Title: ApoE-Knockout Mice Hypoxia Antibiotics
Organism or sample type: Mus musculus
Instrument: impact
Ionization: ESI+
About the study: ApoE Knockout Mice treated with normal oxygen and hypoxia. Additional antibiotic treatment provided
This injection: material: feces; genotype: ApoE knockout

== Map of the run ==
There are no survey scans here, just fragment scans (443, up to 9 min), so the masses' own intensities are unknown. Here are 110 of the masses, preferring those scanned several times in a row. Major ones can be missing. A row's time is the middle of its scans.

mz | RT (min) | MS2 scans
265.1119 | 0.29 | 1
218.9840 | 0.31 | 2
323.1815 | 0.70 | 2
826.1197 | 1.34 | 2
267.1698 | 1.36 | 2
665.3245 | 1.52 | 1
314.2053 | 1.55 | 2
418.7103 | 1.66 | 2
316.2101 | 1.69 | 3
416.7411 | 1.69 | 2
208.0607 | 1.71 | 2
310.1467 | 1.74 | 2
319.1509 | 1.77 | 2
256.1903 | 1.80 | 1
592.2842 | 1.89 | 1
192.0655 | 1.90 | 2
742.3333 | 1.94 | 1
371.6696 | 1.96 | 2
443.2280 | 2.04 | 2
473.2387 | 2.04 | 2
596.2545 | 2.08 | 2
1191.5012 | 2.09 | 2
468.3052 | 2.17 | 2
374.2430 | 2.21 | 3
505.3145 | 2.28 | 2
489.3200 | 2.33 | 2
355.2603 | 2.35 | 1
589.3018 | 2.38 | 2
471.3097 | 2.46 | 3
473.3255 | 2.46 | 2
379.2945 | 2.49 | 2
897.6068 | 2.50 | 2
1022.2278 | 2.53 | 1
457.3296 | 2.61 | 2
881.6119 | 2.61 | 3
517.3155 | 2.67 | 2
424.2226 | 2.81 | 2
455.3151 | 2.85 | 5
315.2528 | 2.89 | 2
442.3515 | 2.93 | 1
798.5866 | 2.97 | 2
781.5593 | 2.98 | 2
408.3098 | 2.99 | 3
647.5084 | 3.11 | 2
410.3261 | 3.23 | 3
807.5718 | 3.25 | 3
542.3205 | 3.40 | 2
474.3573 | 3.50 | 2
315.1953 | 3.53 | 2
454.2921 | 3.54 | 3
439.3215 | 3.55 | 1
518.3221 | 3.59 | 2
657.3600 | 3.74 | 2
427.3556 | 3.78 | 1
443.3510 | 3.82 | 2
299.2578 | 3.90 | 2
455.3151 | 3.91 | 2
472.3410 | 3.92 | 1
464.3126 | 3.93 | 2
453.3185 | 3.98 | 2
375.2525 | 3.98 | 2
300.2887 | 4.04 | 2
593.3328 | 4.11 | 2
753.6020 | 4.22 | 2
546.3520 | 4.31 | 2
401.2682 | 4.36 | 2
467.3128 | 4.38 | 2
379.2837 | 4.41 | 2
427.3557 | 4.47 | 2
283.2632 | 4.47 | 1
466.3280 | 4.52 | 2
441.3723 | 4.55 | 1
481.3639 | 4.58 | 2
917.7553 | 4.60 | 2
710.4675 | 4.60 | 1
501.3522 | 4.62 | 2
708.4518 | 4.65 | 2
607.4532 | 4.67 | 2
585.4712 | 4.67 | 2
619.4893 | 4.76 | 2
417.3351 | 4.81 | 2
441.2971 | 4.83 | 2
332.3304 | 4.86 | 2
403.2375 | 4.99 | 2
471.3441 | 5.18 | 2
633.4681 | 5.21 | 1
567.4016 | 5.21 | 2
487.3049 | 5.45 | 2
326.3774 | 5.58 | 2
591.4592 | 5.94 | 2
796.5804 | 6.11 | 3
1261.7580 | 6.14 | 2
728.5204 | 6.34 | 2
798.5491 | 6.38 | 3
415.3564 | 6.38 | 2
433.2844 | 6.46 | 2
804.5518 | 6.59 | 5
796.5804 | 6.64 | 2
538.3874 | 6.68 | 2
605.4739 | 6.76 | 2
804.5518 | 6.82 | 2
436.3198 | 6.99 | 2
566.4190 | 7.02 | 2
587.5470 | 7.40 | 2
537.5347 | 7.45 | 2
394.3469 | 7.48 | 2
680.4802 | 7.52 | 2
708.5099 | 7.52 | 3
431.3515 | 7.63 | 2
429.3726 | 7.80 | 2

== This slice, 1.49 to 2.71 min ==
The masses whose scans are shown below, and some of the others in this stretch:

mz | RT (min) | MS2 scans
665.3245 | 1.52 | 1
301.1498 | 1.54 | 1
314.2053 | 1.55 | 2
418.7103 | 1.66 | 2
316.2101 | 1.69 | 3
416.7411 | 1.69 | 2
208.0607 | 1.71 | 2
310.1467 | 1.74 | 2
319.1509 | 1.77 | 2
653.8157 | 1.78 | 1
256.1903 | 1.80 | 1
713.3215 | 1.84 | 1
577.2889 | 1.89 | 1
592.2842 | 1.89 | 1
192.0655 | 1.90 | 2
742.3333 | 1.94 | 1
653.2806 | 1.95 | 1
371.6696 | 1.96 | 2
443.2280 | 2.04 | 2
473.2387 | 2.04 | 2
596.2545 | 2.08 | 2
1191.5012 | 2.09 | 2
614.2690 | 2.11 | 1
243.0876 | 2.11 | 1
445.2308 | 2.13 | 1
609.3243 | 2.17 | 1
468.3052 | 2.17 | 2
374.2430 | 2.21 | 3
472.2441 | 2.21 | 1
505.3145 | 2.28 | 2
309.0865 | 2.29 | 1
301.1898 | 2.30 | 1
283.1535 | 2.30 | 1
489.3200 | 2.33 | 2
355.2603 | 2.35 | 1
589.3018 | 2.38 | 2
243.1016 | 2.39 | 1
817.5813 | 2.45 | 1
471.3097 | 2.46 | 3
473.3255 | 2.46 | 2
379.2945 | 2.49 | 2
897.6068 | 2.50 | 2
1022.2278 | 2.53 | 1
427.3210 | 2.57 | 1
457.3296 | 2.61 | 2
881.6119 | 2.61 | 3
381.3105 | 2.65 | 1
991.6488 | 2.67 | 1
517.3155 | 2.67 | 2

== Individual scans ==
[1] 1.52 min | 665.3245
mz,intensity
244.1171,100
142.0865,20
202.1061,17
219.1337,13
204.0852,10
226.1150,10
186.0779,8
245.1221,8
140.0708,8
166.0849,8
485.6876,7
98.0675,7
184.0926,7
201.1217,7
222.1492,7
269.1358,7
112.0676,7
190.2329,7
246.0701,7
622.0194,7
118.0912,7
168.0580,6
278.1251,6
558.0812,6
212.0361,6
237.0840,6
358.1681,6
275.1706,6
By mass alone: 142.0865 C7H12NO2+, 140.0708 C7H10NO2+.

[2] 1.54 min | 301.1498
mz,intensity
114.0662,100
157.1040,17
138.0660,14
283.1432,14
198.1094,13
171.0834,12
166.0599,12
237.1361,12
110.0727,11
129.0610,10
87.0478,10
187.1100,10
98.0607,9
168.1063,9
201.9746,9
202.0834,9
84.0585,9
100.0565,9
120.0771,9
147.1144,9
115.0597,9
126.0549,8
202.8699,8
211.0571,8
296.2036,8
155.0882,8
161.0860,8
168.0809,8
By mass alone: 126.0549 C6H8NO2+, 98.0607 C5H8NO+.

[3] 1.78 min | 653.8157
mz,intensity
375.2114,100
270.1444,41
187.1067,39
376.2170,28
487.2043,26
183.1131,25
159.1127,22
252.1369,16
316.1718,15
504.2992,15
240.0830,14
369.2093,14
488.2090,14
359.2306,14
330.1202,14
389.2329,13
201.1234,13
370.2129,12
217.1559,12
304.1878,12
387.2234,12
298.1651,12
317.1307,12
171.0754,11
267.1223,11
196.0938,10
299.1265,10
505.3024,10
By mass alone: 171.0754 C7H11N2O3+, 159.1127 C7H15N2O2+.

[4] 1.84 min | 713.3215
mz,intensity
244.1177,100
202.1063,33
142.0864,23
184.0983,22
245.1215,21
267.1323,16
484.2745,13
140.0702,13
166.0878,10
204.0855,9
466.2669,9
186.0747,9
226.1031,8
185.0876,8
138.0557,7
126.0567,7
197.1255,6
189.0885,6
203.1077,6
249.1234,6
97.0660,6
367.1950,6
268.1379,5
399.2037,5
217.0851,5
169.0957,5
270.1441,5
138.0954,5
By mass alone: 142.0864 C7H12NO2+, 138.0557 C7H8NO2+.

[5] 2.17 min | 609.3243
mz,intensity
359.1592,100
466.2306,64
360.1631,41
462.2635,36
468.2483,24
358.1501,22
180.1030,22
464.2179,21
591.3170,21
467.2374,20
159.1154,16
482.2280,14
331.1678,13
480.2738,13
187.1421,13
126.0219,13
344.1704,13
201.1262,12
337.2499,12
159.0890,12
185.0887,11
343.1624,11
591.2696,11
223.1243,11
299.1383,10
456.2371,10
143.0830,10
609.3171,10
Ion formula probably C33H45N4O7+. A better scan would help confirm this. (p = 0.51).
Candidates for C33H44N4O7 [M+H]+, with the chance of each:
- CCC1=C(C)C(Cc2[nH]c(Cc3[nH]c(CC4NC(=O)C(C)=C4CCO)c(C)c3CCC(=O)O)c(CCC(=O)O)c2C)NC1=O, p=0.14
- none of these, p=0.86
Fragment ions:
- 591.3170 C33H43N4O6+ (H2O lost)
- 482.2280 C26H32N3O6+
- 480.2738 C29H38NO5+
- 468.2483 C26H34N3O5+
- 466.2306 C26H32N3O5+
- 464.2179 C26H30N3O5+
- 462.2635 C29H36NO4+
- 456.2371 C26H34NO6+
- 359.1592 C19H23N2O5+
- 358.1501 C19H22N2O5+•
- 344.1704 C16H26NO7+
- 331.1678 C23H23O2+
- 299.1383 C17H19N2O3+
- 201.1262 C14H17O+

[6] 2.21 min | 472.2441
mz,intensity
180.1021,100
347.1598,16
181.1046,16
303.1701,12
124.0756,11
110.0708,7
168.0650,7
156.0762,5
By mass alone: 156.0762 C6H10N3O2+, 124.0756 C7H10NO+, 110.0708 C5H8N3+.

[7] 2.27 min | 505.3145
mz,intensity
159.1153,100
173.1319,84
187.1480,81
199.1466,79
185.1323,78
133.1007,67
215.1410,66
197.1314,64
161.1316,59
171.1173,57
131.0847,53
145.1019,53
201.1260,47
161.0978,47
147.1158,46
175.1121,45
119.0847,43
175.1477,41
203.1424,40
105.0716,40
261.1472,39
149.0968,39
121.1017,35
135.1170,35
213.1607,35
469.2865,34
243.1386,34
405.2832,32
Ion formula probably C29H45O7+. A better scan would help confirm this. (p = 0.76).
Fragment ions:
- 405.2832 C21H41O7+
- 261.1472 C16H21O3+
- 243.1386 C16H19O2+
- 203.1424 C14H19O+
- 201.1260 C14H17O+
- 197.1314 C15H17+
- 187.1480 C14H19+
- 185.1323 C14H17+
- 175.1477 C13H19+
- 175.1121 C12H15O+
- 173.1319 C13H17+
- 171.1173 C13H15+
- 161.1316 C12H17+
- 149.0968 C10H13O+
- 147.1158 C11H15+
- 145.1019 C11H13+
- 135.1170 C10H15+
- 133.1007 C10H13+
- 131.0847 C10H11+
- 121.1017 C9H13+
- 119.0847 C9H11+

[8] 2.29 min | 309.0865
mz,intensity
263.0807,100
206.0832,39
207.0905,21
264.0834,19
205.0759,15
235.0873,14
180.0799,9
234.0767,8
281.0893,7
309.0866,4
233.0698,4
Likely Flazin, O=C(O)c1cc2c([nH]c3ccccc32)c(-c2ccc(CO)o2)n1 (C17H12N2O4, [M+H]+). (p = 0.80).
Candidates for C17H12N2O4 [M+H]+, with the chance of each:
- Flazin, O=C(O)c1cc2c([nH]c3ccccc32)c(-c2ccc(CO)o2)n1, p=0.80
- none of these, p=0.20
Fragment ions:
- 309.0866 precursor
- 263.0807 C16H11N2O2+ (CH2O2 lost)
- 235.0873 C15H11N2O+ (C2H2O3 lost)
- 233.0698 C15H9N2O+ (C2H4O3 lost)
- 207.0905 C14H11N2+
- 206.0832 C14H10N2+•
- 205.0759 C14H9N2+
- 180.0799 C13H10N+

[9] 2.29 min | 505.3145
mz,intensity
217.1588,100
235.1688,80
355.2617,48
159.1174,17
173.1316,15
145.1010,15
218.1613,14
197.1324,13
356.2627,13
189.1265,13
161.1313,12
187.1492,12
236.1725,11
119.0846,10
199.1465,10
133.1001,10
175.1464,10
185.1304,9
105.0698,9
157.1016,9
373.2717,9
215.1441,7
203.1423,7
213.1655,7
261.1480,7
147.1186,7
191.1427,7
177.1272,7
Ion formula probably C29H45O7+. (p = 0.50).
Candidates for C29H44O7 [M+H]+, with the chance of each:
- COC(=O)CCC(C)C1CCC2C3C(OC(C)=O)CC4CC(=O)CCC4(C)C3CC(OC(C)=O)C12C, p=0.06
- CC(CCC(=O)O)C1CCC2C3C(=O)CC4CC(OC(=O)CCCC(=O)O)CCC4(C)C3CCC12C (in silico), p=0.05
- none of these, p=0.89
Fragment ions:
- 373.2717 C24H37O3+
- 355.2617 C24H35O2+
- 261.1480 C16H21O3+
- 235.1688 C15H23O2+
- 217.1588 C15H21O+
- 203.1423 C14H19O+
- 197.1324 C15H17+
- 191.1427 C13H19O+
- 189.1265 C13H17O+
- 177.1272 C12H17O+
- 173.1316 C13H17+
- 161.1313 C12H17+
- 159.1174 C12H15+
- 157.1016 C12H13+
- 145.1010 C11H13+
- 133.1001 C10H13+
- 119.0846 C9H11+
- 105.0698 C8H9+

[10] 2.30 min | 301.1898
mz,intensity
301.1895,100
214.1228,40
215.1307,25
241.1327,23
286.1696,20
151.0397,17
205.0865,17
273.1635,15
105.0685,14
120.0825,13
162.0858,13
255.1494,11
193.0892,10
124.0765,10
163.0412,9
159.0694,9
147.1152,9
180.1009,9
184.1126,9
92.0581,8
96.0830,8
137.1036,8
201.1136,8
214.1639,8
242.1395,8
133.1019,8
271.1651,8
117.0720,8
Ranked ion formulas (unconfirmed): C18H25N2O2+ 0.24.

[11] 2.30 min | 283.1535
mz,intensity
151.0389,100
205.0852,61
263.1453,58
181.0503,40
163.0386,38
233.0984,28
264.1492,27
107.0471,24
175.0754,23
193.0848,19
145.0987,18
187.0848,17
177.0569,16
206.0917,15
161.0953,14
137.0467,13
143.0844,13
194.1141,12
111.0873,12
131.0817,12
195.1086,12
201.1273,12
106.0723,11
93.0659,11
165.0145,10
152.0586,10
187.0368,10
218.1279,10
Ion C15H23O5+, likely [M+H]+ of C15H22O5; structure open. Some main peaks are unassigned, so the spectrum may be mixed.

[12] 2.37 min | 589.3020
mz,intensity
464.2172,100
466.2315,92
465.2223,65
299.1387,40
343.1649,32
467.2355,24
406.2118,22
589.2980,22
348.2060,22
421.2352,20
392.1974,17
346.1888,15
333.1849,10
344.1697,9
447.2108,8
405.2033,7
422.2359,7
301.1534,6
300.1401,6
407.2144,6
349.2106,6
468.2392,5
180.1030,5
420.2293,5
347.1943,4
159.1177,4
Ion C33H41N4O6+, likely [M+H]+ of C33H40N4O6; structure open. (p = 0.86).
Candidates for C33H40N4O6 [M+H]+, with the chance of each:
- CC=C1C(=CC2=NC(=Cc3[nH]c(CC4NC(=O)C(CC)=C4C)c(C)c3CCC(=O)O)C(CCC(=O)O)=C2C)NC(=O)C1C (in silico), p=0.13
- none of these, p=0.87
Fragment ions:
- 589.2980 precursor
- 466.2315 C26H32N3O5+
- 464.2172 C26H30N3O5+
- 406.2118 C24H28N3O3+
- 392.1974 C23H26N3O3+
- 348.2060 C22H26N3O+
- 346.1888 C19H26N2O4+•
- 343.1649 C19H23N2O4+
- 333.1849 C23H25O2+
- 301.1534 C17H21N2O3+
- 299.1387 C17H19N2O3+

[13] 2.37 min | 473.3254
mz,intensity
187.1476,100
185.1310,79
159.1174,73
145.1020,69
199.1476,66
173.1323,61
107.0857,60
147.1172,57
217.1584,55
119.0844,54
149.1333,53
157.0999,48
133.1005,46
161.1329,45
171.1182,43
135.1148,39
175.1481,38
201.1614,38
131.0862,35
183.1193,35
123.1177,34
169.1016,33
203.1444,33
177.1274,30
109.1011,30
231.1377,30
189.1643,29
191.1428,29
Ion C29H45O5+, likely [M+H]+ of C29H44O5; structure open. (p = 0.82).
Fragment ions:
- 231.1377 C15H19O2+
- 217.1584 C15H21O+
- 199.1476 C15H19+
- 191.1428 C13H19O+
- 189.1643 C14H21+
- 187.1476 C14H19+
- 177.1274 C12H17O+
- 175.1481 C13H19+
- 173.1323 C13H17+
- 169.1016 C13H13+
- 161.1329 C12H17+
- 159.1174 C12H15+
- 147.1172 C11H15+
- 133.1005 C10H13+
- 131.0862 C10H11+
- 119.0844 C9H11+
- 109.1011 C8H13+
- 107.0857 C8H11+

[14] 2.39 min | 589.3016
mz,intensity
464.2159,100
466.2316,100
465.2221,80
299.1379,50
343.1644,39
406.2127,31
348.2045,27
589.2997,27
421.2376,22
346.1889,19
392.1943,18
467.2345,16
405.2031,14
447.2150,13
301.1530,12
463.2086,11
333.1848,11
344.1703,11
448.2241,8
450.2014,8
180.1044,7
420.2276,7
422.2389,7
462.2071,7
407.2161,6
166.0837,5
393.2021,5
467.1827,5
Ion C33H41N4O6+, likely [M+H]+ of C33H40N4O6; structure open. (p = 0.85). Class: Tetrapyrroles and derivatives.
Candidates for C33H40N4O6 [M+H]+, with the chance of each:
- CC=C1C(=CC2=NC(=Cc3[nH]c(CC4NC(=O)C(CC)=C4C)c(C)c3CCC(=O)O)C(CCC(=O)O)=C2C)NC(=O)C1C (in silico), p=0.13
- none of these, p=0.87
Fragment ions:
- 589.2997 precursor
- 467.1827 C30H27O5+
- 466.2316 C26H32N3O5+
- 464.2159 C26H30N3O5+
- 463.2086 C28H31O6+
- 462.2071 C31H28NO3+
- 450.2014 C25H28N3O5+
- 447.2150 C28H31O5+
- 420.2276 C25H30N3O3+
- 406.2127 C24H28N3O3+
- 393.2021 C20H29N2O6+
- 348.2045 C19H28N2O4+•
- 343.1644 C19H23N2O4+
- 333.1848 C23H25O2+
- 301.1530 C17H21N2O3+
- 299.1379 C17H19N2O3+

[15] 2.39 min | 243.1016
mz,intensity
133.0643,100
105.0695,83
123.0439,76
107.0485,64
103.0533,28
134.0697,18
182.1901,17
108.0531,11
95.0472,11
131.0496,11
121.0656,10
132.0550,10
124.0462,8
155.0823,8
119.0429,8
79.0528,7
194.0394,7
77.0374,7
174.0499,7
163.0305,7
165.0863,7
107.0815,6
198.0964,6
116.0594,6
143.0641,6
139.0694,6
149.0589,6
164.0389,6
[M+H]+ of C15H14O3; best candidate, uncertain: Equol, Oc1ccc(C2COc3cc(O)ccc3C2)cc1. (p = 0.60).
Candidates for C15H14O3 [M+H]+, with the chance of each:
- Equol, Oc1ccc(C2COc3cc(O)ccc3C2)cc1, p=0.60
- 3-(3-hydroxyphenyl)-3,4-dihydro-2H-1-benzopyran-7-ol, Oc1cccc(C2COc3cc(O)ccc3C2)c1, p=0.04
- none of these, p=0.36
Fragment ions:
- 149.0589 C9H9O2+ (C6H6O lost)
- 133.0643 C9H9O+
- 131.0496 C9H7O+
- 123.0439 C7H7O2+
- 121.0656 C8H9O+
- 107.0485 C7H7O+
- 105.0695 C8H9+
- 103.0533 C8H7+

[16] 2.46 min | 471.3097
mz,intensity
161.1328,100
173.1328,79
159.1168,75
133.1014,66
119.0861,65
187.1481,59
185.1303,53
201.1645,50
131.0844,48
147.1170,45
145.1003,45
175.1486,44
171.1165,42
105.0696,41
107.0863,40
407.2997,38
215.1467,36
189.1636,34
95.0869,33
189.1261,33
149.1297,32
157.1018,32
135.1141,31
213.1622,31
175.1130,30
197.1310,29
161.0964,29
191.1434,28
Ion C29H43O5+, likely [M+H]+ of C29H42O5; structure open. (p = 0.82).
Fragment ions:
- 201.1645 C15H21+
- 197.1310 C15H17+
- 191.1434 C13H19O+
- 189.1636 C14H21+
- 189.1261 C13H17O+
- 187.1481 C14H19+
- 175.1486 C13H19+
- 173.1328 C13H17+
- 171.1165 C13H15+
- 161.1328 C12H17+
- 161.0964 C11H13O+
- 159.1168 C12H15+
- 157.1018 C12H13+
- 147.1170 C11H15+
- 145.1003 C11H13+
- 133.1014 C10H13+
- 131.0844 C10H11+
- 119.0861 C9H11+
- 107.0863 C8H11+
- 105.0696 C8H9+

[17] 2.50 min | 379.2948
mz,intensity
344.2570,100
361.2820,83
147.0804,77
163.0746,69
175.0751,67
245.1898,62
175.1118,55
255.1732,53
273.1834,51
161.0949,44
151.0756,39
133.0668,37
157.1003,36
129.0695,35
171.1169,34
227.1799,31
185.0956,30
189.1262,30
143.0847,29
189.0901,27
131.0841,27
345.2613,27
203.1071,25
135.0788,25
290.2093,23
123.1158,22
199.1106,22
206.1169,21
Ion formula probably C22H39N2O3+. (p = 0.54).
Fragment ions:
- 344.2570 C22H34NO2+ (H2O + NH3 lost)
- 245.1898 C17H25O+
- 206.1169 C12H16NO2+
- 203.1071 C13H15O2+
- 199.1106 C14H15O+
- 189.1262 C13H17O+
- 189.0901 C12H13O2+
- 185.0956 C13H13O+
- 175.1118 C12H15O+
- 175.0751 C11H11O2+
- 171.1169 C13H15+
- 163.0746 C10H11O2+
- 161.0949 C11H13O+
- 157.1003 C12H13+
- 151.0756 C9H11O2+
- 147.0804 C10H11O+
- 143.0847 C11H11+
- 129.0695 C10H9+
- 123.1158 C9H15+

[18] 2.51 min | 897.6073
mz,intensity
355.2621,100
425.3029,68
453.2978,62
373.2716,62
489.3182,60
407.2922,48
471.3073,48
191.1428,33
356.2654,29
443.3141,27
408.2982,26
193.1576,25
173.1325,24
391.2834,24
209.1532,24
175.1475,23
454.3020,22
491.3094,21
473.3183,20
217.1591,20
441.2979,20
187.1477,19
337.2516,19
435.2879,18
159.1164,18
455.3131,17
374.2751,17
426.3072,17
By mass alone: 173.1325 C13H17+, 159.1164 C12H15+.

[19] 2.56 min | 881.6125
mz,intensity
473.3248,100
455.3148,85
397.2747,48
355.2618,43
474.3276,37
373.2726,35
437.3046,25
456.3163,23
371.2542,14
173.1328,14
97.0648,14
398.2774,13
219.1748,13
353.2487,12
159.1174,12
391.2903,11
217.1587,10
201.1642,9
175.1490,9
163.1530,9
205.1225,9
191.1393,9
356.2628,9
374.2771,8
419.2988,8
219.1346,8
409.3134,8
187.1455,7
By mass alone: 173.1328 C13H17+, 159.1174 C12H15+, 97.0648 C6H9O+.

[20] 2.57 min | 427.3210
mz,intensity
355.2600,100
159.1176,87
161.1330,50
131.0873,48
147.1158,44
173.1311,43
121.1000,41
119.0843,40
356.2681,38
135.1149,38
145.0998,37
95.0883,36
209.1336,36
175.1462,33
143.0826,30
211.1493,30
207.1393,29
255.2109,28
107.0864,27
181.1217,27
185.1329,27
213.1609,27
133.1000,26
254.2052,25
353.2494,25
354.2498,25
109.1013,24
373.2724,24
The ion is C28H43O3+.

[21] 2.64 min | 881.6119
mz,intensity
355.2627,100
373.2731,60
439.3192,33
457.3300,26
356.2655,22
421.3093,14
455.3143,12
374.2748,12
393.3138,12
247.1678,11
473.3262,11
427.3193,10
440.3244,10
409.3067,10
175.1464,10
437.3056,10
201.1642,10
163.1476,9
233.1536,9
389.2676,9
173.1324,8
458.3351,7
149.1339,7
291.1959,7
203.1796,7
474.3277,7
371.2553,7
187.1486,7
By mass alone: 173.1324 C13H17+, 163.1476 C12H19+.

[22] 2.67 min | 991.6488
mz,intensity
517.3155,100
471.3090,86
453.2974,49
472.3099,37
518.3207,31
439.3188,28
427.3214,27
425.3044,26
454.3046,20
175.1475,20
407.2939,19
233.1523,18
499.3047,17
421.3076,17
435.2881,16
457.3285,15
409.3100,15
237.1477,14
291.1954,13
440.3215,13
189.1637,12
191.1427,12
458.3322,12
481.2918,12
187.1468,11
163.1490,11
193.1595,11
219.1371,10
Unknown.

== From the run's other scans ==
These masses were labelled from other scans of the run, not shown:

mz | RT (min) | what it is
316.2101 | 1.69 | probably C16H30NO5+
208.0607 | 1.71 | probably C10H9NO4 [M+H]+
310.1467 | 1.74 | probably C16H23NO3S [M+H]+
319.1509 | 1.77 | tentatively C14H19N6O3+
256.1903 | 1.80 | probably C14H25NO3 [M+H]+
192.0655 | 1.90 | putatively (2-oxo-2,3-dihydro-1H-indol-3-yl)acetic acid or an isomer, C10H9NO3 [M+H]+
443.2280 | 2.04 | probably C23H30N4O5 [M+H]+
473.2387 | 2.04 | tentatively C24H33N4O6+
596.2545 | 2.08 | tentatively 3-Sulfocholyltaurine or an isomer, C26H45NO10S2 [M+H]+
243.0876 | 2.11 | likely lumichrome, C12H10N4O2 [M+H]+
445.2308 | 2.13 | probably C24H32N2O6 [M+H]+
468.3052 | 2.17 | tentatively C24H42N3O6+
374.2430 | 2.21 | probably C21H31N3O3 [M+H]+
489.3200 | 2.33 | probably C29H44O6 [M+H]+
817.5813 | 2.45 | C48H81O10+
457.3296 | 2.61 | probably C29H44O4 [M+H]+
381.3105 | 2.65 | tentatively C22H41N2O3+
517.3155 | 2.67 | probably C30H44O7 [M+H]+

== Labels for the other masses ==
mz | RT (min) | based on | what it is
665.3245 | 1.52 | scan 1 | unknown
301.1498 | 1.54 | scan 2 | unknown
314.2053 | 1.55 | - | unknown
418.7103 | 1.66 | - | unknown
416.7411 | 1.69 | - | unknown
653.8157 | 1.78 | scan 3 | unknown
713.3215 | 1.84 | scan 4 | unknown
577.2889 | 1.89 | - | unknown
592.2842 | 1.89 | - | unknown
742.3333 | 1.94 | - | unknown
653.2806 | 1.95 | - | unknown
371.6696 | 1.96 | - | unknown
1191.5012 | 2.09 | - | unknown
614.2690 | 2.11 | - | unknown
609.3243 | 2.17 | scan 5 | tentatively C33H45N4O7+
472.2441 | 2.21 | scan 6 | unknown
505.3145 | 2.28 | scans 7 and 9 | tentatively C29H45O7+
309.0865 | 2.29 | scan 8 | likely Flazin, C17H12N2O4 [M+H]+
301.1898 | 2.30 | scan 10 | unknown
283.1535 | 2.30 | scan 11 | probably C15H22O5 [M+H]+ (the spectrum may be mixed)
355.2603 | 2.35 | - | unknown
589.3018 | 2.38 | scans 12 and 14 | probably C33H40N4O6 [M+H]+
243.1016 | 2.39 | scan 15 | tentatively Equol, C15H14O3 [M+H]+
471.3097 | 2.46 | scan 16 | probably C29H42O5 [M+H]+
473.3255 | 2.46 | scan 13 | probably C29H44O5 [M+H]+
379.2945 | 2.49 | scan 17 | tentatively C22H39N2O3+
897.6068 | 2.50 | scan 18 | unknown
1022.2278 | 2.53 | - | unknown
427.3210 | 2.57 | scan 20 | probably C28H43O3+
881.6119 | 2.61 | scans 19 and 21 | unknown
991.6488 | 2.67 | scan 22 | unknown